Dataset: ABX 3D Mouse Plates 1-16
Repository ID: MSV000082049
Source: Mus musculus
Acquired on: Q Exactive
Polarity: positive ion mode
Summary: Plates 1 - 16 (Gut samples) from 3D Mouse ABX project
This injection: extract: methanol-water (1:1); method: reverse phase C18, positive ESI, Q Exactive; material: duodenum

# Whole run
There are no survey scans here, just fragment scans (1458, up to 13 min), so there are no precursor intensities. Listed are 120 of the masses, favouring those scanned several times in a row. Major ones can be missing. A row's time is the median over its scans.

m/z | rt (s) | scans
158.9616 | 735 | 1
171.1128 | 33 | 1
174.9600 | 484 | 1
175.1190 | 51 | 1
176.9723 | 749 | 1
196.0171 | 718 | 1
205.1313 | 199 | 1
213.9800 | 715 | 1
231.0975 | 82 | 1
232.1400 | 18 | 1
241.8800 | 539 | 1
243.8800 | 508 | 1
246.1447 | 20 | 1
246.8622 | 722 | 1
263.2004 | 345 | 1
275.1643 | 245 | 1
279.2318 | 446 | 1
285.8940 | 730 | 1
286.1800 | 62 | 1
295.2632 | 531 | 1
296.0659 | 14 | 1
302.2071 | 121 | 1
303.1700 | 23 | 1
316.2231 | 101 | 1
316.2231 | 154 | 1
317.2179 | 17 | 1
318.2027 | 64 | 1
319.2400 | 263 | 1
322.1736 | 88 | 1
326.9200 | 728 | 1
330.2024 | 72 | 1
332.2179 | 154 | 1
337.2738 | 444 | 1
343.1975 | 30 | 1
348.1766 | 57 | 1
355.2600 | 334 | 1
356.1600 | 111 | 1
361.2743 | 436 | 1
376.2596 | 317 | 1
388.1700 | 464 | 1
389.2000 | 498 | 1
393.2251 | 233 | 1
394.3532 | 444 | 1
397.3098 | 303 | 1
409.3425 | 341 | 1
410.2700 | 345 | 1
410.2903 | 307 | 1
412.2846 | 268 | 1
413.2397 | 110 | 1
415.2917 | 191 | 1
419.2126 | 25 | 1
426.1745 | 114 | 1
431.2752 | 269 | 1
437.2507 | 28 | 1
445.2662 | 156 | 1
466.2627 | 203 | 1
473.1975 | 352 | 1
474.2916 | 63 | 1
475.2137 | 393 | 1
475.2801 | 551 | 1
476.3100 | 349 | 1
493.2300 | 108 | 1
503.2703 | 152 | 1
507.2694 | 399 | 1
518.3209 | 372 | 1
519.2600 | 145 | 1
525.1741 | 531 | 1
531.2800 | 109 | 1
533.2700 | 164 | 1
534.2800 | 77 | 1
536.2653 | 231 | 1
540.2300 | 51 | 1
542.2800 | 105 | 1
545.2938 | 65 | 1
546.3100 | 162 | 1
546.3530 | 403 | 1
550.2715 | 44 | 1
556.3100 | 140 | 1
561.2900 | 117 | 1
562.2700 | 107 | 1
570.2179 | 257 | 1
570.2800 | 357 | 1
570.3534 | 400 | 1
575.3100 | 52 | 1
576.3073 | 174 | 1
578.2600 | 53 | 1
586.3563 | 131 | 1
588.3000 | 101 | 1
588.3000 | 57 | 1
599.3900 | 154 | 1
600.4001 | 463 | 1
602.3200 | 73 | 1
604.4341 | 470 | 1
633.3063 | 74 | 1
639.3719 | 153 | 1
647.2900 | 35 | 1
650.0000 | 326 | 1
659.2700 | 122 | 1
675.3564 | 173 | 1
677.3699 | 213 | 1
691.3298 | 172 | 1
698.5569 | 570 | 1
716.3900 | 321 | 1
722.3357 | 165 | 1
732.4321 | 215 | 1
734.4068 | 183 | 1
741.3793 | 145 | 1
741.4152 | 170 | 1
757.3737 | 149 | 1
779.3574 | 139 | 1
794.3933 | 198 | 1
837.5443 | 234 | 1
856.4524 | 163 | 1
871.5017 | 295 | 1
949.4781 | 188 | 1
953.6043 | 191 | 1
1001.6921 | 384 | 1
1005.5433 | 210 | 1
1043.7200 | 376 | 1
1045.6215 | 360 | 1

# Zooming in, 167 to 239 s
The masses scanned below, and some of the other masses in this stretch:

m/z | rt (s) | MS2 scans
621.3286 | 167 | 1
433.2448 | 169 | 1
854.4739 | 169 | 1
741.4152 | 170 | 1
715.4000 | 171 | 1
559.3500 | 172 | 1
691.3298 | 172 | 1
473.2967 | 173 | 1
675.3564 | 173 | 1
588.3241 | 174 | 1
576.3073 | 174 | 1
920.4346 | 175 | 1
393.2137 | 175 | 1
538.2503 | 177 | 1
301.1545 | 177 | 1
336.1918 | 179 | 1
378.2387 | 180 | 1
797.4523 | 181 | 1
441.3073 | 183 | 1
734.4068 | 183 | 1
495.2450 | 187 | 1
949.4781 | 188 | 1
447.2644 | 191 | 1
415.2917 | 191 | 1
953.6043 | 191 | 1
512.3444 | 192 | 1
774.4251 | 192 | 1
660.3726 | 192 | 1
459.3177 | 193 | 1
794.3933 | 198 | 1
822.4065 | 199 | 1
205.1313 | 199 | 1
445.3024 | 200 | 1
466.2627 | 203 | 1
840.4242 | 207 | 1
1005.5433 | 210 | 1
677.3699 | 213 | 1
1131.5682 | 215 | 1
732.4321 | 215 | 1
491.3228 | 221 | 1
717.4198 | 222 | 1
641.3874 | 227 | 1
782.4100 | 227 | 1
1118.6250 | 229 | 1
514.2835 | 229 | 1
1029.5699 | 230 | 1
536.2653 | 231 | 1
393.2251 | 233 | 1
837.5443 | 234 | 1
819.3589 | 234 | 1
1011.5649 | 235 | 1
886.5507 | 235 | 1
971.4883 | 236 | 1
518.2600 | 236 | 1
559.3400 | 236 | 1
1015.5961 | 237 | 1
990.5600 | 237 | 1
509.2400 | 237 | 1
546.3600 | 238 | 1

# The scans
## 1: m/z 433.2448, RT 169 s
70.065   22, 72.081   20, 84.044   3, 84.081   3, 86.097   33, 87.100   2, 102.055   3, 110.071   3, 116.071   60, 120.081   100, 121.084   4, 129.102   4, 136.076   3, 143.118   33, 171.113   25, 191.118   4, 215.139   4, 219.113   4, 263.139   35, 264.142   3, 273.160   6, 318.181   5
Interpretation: Ion C22H33N4O5+, likely [M+H]+ of C22H32N4O5; structure open.
Peaks: 318.181 C17H24N3O3+; 273.160 C16H21N2O2+; 263.139 C14H19N2O3+; 219.113 C12H15N2O2+; 191.118 C11H15N2O+; 171.113 C8H15N2O2+; 143.118 C7H15N2O+; 120.081 C8H10N+; 116.071 C5H10NO2+; 86.097 C5H12N+; 72.081 C4H10N+; 70.065 C4H8N+
Ranked candidates for C22H32N4O5 [M+H]+: CC(N)C(=O)NC(C(=O)NC(Cc1ccccc1)C(=O)N1CCCC1C(=O)O)C(C)C (in silico) 0.14; not listed 0.86

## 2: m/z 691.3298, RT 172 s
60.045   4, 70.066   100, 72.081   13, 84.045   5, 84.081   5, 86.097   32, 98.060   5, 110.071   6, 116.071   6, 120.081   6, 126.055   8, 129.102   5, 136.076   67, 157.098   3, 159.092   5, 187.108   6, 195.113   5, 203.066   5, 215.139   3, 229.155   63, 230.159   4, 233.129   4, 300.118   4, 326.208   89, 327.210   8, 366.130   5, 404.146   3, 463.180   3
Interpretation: Ion C32H47N6O11+, likely [M+H]+ of C32H46N6O11; structure open.
Peaks: 366.130 C16H20N3O7+; 326.208 C16H28N3O4+; 229.155 C11H21N2O3+; 203.066 C7H11N2O5+; 195.113 C10H15N2O2+; 187.108 C8H15N2O3+; 159.092 C10H11N2+; 136.076 C8H10NO+; 126.055 C6H8NO2+; 120.081 C8H10N+; 116.071 C5H10NO2+; 110.071 C5H8N3+; 98.060 C5H8NO+; 86.097 C5H12N+; 84.081 C5H10N+; 84.045 C4H6NO+; 72.081 C4H10N+; 70.066 C4H8N+; 60.045 C2H6NO+

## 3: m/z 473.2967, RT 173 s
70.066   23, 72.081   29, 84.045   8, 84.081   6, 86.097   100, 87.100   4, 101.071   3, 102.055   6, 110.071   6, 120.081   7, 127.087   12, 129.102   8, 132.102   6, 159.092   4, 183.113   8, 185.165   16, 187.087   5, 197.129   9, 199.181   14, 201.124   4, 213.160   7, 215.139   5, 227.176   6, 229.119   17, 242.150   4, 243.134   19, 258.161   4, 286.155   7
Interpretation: Ion C22H41N4O7+, likely [M+H]+ of C22H40N4O7; structure open.
Peaks: 258.161 C15H20N3O+; 243.134 C11H19N2O4+; 229.119 C10H17N2O4+; 227.176 C12H23N2O2+; 215.139 C10H19N2O3+; 213.160 C11H21N2O2+; 199.181 C11H23N2O+; 197.129 C10H17N2O2+; 187.087 C11H11N2O+; 185.165 C10H21N2O+; 183.113 C9H15N2O2+; 159.092 C10H11N2+; 132.102 C6H14NO2+; 127.087 C6H11N2O+; 120.081 C8H10N+; 110.071 C5H8N3+; 102.055 C4H8NO2+; 86.097 C5H12N+; 84.081 C5H10N+; 84.045 C4H6NO+; 72.081 C4H10N+; 70.066 C4H8N+

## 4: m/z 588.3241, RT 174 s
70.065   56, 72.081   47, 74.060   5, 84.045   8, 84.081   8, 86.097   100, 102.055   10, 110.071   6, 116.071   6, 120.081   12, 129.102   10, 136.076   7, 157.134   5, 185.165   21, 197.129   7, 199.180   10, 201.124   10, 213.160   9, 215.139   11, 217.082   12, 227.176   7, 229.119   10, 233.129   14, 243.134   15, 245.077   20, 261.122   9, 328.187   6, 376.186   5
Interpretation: Ion C26H46N5O10+, likely [M+H]+ of C26H45N5O10; structure open.
Peaks: 328.187 C15H26N3O5+; 245.077 C9H13N2O6+; 243.134 C11H19N2O4+; 233.129 C13H17N2O2+; 229.119 C10H17N2O4+; 227.176 C12H23N2O2+; 217.082 C8H13N2O5+; 215.139 C10H19N2O3+; 213.160 C11H21N2O2+; 201.124 C9H17N2O3+; 199.180 C11H23N2O+; 197.129 C10H17N2O2+; 185.165 C10H21N2O+; 157.134 C8H17N2O+; 136.076 C8H10NO+; 120.081 C8H10N+; 116.071 C5H10NO2+; 110.071 C5H8N3+; 102.055 C4H8NO2+; 86.097 C5H12N+; 84.081 C5H10N+; 84.045 C4H6NO+; 74.060 C3H8NO+; 72.081 C4H10N+; 70.065 C4H8N+

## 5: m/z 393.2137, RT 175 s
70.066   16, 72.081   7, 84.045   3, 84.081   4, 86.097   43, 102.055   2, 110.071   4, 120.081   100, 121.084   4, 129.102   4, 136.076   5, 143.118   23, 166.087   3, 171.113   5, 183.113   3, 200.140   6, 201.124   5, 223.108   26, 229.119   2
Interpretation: Ion C19H29N4O5+, likely [M+H]+ of C19H28N4O5; structure open.
Peaks: 223.108 C11H15N2O3+; 201.124 C9H17N2O3+; 200.140 C9H18N3O2+; 171.113 C8H15N2O2+; 143.118 C7H15N2O+; 136.076 C8H10NO+; 120.081 C8H10N+; 86.097 C5H12N+; 84.081 C5H10N+; 72.081 C4H10N+; 70.066 C4H8N+

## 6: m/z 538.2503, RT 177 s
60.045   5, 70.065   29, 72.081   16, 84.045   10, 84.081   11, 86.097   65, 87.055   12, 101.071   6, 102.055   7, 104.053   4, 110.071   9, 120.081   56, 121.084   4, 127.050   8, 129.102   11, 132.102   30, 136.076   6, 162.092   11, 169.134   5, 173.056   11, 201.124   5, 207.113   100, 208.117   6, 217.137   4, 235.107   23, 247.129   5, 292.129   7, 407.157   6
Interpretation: Ion C24H36N5O9+, likely [M+H]+ of C24H35N5O9; structure open.
Peaks: 407.157 C18H23N4O7+; 292.129 C14H18N3O4+; 247.129 C10H19N2O5+; 235.107 C12H15N2O3+; 207.113 C11H15N2O2+; 201.124 C9H17N2O3+; 173.056 C6H9N2O4+; 169.134 C9H17N2O+; 162.092 C10H12NO+; 136.076 C8H10NO+; 132.102 C6H14NO2+; 127.050 C5H7N2O2+; 120.081 C8H10N+; 110.071 C5H8N3+; 102.055 C4H8NO2+; 101.071 C4H9N2O+; 87.055 C3H7N2O+; 86.097 C5H12N+; 84.081 C5H10N+; 84.045 C4H6NO+; 72.081 C4H10N+; 70.065 C4H8N+; 60.045 C2H6NO+
Ranked candidates for C24H35N5O9 [M+H]+: CC(C)CC(NC(=O)C(CC(=O)O)NC(=O)CNC(=O)C(Cc1ccccc1)NC(=O)C(N)CO)C(=O)O (in silico) 0.10; CCC(C)C(NC(=O)C(CC(=O)O)NC(=O)CNC(=O)C(Cc1ccccc1)NC(=O)C(N)CO)C(=O)O (in silico) 0.03; not listed 0.87

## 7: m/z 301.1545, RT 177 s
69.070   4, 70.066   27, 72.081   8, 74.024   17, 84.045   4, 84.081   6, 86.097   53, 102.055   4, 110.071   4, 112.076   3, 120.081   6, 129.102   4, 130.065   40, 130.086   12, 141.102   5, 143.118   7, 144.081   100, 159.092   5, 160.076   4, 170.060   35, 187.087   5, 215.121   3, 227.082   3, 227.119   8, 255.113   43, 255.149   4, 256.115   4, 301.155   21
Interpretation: Formula only (level 4): C17H20N2O3, [M+H]+.
Peaks: 301.155 C17H21N2O3+ precursor; 255.149 C16H19N2O+ (CH2O2 lost); 255.113 C15H15N2O2+ (C2H6O lost); 227.119 C14H15N2O+ (C3H6O2 lost); 187.087 C11H11N2O+; 170.060 C11H8NO+; 160.076 C10H10NO+; 159.092 C10H11N2+; 144.081 C10H10N+; 143.118 C7H15N2O+; 141.102 C7H13N2O+; 130.086 C6H12NO2+; 130.065 C9H8N+; 120.081 C8H10N+; 86.097 C5H12N+; 84.081 C5H10N+; 84.045 C4H6NO+; 74.024 C2H4NO2+; 72.081 C4H10N+; 70.066 C4H8N+; 69.070 C5H9+

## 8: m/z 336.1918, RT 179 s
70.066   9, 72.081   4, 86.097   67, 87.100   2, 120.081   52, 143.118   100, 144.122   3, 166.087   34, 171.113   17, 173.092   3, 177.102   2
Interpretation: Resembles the [M+H]+ spectrum of H-Leu-Phe-OH (CC(C)CC(N)C(=O)NC(Cc1ccccc1)C(=O)O, m/z 279.1703); the precursor differs by +C2H3NO. Ion C17H26N3O4+, neutral C17H25N3O4. Treat the relationship as a lead only.
Peaks: 177.102 C10H13N2O+; 173.092 C7H13N2O3+; 166.087 C9H12NO2+; 143.118 C7H15N2O+; 120.081 C8H10N+; 86.097 C5H12N+; 72.081 C4H10N+; 70.066 C4H8N+

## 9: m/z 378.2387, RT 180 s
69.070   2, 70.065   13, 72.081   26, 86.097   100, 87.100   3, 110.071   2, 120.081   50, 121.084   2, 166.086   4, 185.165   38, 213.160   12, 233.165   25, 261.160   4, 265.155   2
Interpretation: Ion C20H32N3O4+, likely [M+H]+ of C20H31N3O4; structure open.
Peaks: 261.160 C15H21N2O2+; 233.165 C14H21N2O+; 213.160 C11H21N2O2+; 185.165 C10H21N2O+; 120.081 C8H10N+; 86.097 C5H12N+; 72.081 C4H10N+; 70.065 C4H8N+
Ranked candidates for C20H31N3O4 [M+H]+: Ile-Phe-Val, CCC(C)C(N)C(=O)NC(Cc1ccccc1)C(=O)NC(C(=O)O)C(C)C 0.23; Leu-Phe-Val, CC(C)CC(N)C(=O)NC(Cc1ccccc1)C(=O)NC(C(=O)O)C(C)C 0.05; Leu-Val-Phe, CC(C)CC(N)C(=O)NC(C(=O)NC(Cc1ccccc1)C(=O)O)C(C)C 0.04; not listed 0.68

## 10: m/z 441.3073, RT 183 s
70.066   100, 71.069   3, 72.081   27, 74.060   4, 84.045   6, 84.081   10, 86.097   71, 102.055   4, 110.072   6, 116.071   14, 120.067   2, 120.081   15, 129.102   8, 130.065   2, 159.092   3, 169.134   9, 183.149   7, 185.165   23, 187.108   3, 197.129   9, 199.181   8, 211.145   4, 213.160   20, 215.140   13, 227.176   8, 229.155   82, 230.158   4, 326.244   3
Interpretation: Ion C22H41N4O5+, likely [M+H]+ of C22H40N4O5; structure open.
Peaks: 229.155 C11H21N2O3+; 227.176 C12H23N2O2+; 215.140 C10H19N2O3+; 213.160 C11H21N2O2+; 199.181 C11H23N2O+; 197.129 C10H17N2O2+; 185.165 C10H21N2O+; 183.149 C10H19N2O+; 169.134 C9H17N2O+; 120.081 C8H10N+; 116.071 C5H10NO2+; 110.072 C5H8N3+; 102.055 C4H8NO2+; 86.097 C5H12N+; 84.081 C5H10N+; 84.045 C4H6NO+; 72.081 C4H10N+; 70.066 C4H8N+

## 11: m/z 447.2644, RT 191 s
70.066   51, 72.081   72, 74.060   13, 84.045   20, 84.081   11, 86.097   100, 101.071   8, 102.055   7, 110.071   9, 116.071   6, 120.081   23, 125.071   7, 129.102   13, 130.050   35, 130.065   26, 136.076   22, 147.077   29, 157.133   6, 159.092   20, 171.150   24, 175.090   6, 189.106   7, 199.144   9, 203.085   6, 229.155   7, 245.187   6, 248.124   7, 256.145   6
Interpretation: Candidate ion formulas, none certain: C28H35N2O3+ 0.61. Top candidate: [M+H]+ of C28H34N2O3. Under C28H35N2O3+: assigned ions: 245.187 C12H25N2O3+, 229.155 C11H21N2O3+, 203.085 C16H11+, 199.144 C10H19N2O2+, 171.150 C9H19N2O+, 159.092 C10H11N2+, 157.133 C8H17N2O+, 147.077 C5H11N2O3+, 136.076 C8H10NO+, 130.065 C9H8N+, 130.050 C5H8NO3+, 125.071 C6H9N2O+, 120.081 C8H10N+, 116.071 C5H10NO2+, 102.055 C4H8NO2+, 101.071 C4H9N2O+, 86.097 C5H12N+, 84.081 C5H10N+, 84.045 C4H6NO+, 74.060 C3H8NO+, 72.081 C4H10N+, 70.066 C4H8N+.

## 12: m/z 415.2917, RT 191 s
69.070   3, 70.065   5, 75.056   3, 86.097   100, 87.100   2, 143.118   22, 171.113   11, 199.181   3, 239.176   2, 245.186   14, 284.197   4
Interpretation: Ion C20H39N4O5+, likely [M+H]+ of C20H38N4O5; structure open.
Peaks: 245.186 C12H25N2O3+; 171.113 C8H15N2O2+; 143.118 C7H15N2O+; 86.097 C5H12N+; 70.065 C4H8N+

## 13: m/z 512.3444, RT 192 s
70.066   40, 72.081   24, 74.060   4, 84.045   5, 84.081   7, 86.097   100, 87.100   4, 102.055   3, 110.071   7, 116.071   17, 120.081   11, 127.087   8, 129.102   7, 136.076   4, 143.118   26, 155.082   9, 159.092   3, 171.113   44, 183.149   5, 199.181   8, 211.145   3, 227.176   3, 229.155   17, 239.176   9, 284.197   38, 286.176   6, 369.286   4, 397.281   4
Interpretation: Ion C25H46N5O6+, likely [M+H]+ of C25H45N5O6; structure open.
Peaks: 286.176 C13H24N3O4+; 284.197 C14H26N3O3+; 239.176 C13H23N2O2+; 229.155 C11H21N2O3+; 199.181 C11H23N2O+; 183.149 C10H19N2O+; 171.113 C8H15N2O2+; 155.082 C7H11N2O2+; 143.118 C7H15N2O+; 127.087 C6H11N2O+; 120.081 C8H10N+; 116.071 C5H10NO2+; 110.071 C5H8N3+; 86.097 C5H12N+; 84.081 C5H10N+; 84.045 C4H6NO+; 74.060 C3H8NO+; 72.081 C4H10N+; 70.066 C4H8N+

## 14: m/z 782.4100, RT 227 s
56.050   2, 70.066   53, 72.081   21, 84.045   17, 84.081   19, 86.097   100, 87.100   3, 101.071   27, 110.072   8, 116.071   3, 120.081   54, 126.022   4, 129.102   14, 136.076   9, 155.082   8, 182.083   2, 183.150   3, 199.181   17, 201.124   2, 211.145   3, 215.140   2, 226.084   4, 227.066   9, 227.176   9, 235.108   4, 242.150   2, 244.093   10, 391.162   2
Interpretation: Low-mass fragments fit 155.082 C7H11N2O2+, 136.076 C8H10NO+, 120.081 C8H10N+, 110.072 C5H8N3+, 101.071 C4H9N2O+, 86.097 C5H12N+, 84.081 C5H10N+, 84.045 C4H6NO+, 72.081 C4H10N+, 70.066 C4H8N+. Commonly read as 120.081 (phenylalanine immonium), 86.097 (leucine or isoleucine immonium), 84.081 (lysine or pipecolate immonium), though other structures fit.

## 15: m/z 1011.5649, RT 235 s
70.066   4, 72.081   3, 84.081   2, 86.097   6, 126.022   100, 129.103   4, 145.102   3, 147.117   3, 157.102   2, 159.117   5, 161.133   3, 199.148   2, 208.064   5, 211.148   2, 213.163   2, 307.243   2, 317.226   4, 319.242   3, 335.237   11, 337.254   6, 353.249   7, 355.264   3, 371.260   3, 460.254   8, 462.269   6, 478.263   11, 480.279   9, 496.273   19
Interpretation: Low-mass fragments fit 159.117 C12H15+, 86.097 C5H12N+.

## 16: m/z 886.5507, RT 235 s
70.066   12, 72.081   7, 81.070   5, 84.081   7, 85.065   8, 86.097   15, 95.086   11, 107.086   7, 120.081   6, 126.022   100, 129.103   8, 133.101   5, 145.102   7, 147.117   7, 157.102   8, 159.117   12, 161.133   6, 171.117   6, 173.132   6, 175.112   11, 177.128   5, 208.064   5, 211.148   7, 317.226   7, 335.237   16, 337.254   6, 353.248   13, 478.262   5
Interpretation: Low-mass fragments fit 173.132 C13H17+, 171.117 C13H15+, 161.133 C12H17+, 159.117 C12H15+, 157.102 C12H13+, 147.117 C11H15+, 145.102 C11H13+, 133.101 C10H13+, 120.081 C8H10N+, 107.086 C8H11+, 95.086 C7H11+, 86.097 C5H12N+, 85.065 C5H9O+, 84.081 C5H10N+, 81.070 C6H9+, 72.081 C4H10N+, 70.066 C4H8N+.

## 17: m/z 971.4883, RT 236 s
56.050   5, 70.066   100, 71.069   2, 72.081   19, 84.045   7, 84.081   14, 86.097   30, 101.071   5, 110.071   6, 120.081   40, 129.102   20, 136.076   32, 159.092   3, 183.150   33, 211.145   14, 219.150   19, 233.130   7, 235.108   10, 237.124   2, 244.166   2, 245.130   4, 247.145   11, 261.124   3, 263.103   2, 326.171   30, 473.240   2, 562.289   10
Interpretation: Ion C50H67N8O12+, likely [M+H]+ of C50H66N8O12; structure open.
Peaks: 326.171 C15H24N3O5+; 247.145 C14H19N2O2+; 235.108 C12H15N2O3+; 233.130 C13H17N2O2+; 219.150 C13H19N2O+; 211.145 C11H19N2O2+; 183.150 C10H19N2O+; 136.076 C8H10NO+; 120.081 C8H10N+; 110.071 C5H8N3+; 101.071 C4H9N2O+; 86.097 C5H12N+; 84.081 C5H10N+; 84.045 C4H6NO+; 72.081 C4H10N+; 70.066 C4H8N+; 56.050 C3H6N+

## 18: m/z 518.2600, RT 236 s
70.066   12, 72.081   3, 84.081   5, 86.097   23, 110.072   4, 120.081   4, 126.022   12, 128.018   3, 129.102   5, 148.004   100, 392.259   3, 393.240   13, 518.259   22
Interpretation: Low-mass fragments fit 86.097 C5H12N+, 70.066 C4H8N+.

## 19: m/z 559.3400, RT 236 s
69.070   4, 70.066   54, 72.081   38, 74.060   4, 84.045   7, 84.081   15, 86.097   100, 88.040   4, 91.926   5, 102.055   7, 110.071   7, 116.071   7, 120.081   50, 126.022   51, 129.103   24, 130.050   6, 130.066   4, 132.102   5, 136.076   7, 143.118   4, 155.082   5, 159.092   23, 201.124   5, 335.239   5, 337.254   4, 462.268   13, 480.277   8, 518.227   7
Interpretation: Low-mass fragments fit 159.092 C10H11N2+, 136.076 C8H10NO+, 132.102 C6H14NO2+, 130.050 C5H8NO3+, 120.081 C8H10N+, 116.071 C5H10NO2+, 110.071 C5H8N3+, 102.055 C4H8NO2+, 86.097 C5H12N+, 84.081 C5H10N+, 84.045 C4H6NO+, 72.081 C4H10N+, 70.066 C4H8N+. Commonly read as 159.092 (tryptophan immonium), 120.081 (phenylalanine immonium), 86.097 (leucine or isoleucine immonium), though other structures fit.

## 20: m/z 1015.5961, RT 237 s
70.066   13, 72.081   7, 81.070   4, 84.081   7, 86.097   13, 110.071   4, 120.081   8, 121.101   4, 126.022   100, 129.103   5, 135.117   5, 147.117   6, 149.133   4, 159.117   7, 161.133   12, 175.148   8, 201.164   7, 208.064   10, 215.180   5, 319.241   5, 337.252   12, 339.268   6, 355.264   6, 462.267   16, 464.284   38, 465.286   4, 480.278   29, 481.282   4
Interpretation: Low-mass fragments fit 161.133 C12H17+, 159.117 C12H15+, 147.117 C11H15+, 135.117 C10H15+, 120.081 C8H10N+, 86.097 C5H12N+, 84.081 C5H10N+, 72.081 C4H10N+, 70.066 C4H8N+.

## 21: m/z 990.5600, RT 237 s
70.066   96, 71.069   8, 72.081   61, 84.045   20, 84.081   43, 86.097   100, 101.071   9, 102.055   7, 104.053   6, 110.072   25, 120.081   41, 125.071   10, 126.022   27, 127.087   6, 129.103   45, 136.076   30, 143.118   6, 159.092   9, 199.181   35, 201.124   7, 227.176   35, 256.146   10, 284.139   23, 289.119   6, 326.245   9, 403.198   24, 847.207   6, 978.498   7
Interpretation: Ion C51H76N9O11+, likely [M+H]+ of C51H75N9O11; structure open.
Peaks: 284.139 C16H18N3O2+; 227.176 C12H23N2O2+; 201.124 C9H17N2O3+; 199.181 C11H23N2O+; 159.092 C10H11N2+; 143.118 C7H15N2O+; 136.076 C8H10NO+; 127.087 C6H11N2O+; 125.071 C6H9N2O+; 120.081 C8H10N+; 110.072 C5H8N3+; 102.055 C4H8NO2+; 101.071 C4H9N2O+; 86.097 C5H12N+; 84.081 C5H10N+; 84.045 C4H6NO+; 72.081 C4H10N+; 70.066 C4H8N+

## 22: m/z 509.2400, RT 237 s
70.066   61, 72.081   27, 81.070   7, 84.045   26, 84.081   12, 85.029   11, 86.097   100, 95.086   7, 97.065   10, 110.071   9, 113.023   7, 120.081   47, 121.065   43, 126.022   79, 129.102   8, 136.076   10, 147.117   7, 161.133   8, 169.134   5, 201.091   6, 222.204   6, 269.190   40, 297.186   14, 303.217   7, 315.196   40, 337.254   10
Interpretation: Candidate ion formulas, none certain: C27H33N4O6+ 0.13. Low-mass fragments fit 169.134 C9H17N2O+, 161.133 C12H17+, 147.117 C11H15+, 121.065 C8H9O+, 120.081 C8H10N+, 113.023 C5H5O3+, 110.071 C5H8N3+, 97.065 C6H9O+, 95.086 C7H11+, 86.097 C5H12N+, 85.029 C4H5O2+, 84.081 C5H10N+, 84.045 C4H6NO+, 81.070 C6H9+, 72.081 C4H10N+, 70.066 C4H8N+. Commonly read as 120.081 (phenylalanine immonium), 86.097 (leucine or isoleucine immonium), 84.045 (glutamate or glutamine fragment), though other structures fit.

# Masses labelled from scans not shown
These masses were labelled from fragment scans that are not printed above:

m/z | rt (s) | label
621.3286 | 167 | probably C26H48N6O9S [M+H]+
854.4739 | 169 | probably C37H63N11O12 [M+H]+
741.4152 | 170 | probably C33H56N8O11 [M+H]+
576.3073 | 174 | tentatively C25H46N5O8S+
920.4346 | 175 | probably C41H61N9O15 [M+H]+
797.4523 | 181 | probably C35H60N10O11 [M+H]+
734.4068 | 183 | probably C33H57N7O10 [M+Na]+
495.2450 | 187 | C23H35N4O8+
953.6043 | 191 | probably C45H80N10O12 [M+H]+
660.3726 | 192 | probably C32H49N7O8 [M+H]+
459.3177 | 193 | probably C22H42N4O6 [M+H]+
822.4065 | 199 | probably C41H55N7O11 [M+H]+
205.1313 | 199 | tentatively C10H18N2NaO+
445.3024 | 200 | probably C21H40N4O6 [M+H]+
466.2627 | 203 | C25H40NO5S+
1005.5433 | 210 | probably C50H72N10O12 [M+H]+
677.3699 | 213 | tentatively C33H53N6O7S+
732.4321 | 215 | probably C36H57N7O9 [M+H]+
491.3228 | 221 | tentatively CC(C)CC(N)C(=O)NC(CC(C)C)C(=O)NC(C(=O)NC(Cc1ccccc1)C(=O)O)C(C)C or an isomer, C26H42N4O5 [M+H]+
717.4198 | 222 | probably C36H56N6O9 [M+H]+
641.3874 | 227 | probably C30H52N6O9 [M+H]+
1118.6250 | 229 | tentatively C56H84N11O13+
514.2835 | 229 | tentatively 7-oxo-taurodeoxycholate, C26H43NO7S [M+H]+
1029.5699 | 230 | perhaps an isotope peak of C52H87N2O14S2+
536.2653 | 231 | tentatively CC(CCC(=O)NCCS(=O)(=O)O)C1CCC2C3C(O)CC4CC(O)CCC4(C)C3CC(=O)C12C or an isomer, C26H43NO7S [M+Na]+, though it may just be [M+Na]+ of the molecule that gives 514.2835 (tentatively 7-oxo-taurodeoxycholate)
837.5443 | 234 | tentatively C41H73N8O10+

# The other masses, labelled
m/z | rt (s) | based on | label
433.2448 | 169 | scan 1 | probably C22H32N4O5 [M+H]+
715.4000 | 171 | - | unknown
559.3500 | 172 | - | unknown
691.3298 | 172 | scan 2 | probably C32H46N6O11 [M+H]+
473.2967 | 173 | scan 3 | probably C22H40N4O7 [M+H]+
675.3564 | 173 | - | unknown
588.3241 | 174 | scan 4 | probably C26H45N5O10 [M+H]+
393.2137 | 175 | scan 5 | probably C19H28N4O5 [M+H]+
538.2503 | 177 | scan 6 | probably C24H35N5O9 [M+H]+
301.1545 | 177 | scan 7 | probably C17H20N2O3 [M+H]+
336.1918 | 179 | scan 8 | probably C17H25N3O4 [M+H]+
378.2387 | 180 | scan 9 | probably C20H31N3O4 [M+H]+
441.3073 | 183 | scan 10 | probably C22H40N4O5 [M+H]+
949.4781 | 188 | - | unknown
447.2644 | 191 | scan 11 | unknown
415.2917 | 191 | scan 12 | probably C20H38N4O5 [M+H]+
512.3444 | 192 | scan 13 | probably C25H45N5O6 [M+H]+
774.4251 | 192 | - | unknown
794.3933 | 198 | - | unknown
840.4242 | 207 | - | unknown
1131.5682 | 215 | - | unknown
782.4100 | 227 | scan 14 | unknown
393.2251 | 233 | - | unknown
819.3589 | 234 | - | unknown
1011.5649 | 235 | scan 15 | unknown
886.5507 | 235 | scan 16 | unknown
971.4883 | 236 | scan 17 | probably C50H66N8O12 [M+H]+
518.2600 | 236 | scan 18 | unknown
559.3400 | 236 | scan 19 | unknown
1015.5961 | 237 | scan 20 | unknown
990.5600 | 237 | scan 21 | probably C51H75N9O11 [M+H]+
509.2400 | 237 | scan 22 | unknown
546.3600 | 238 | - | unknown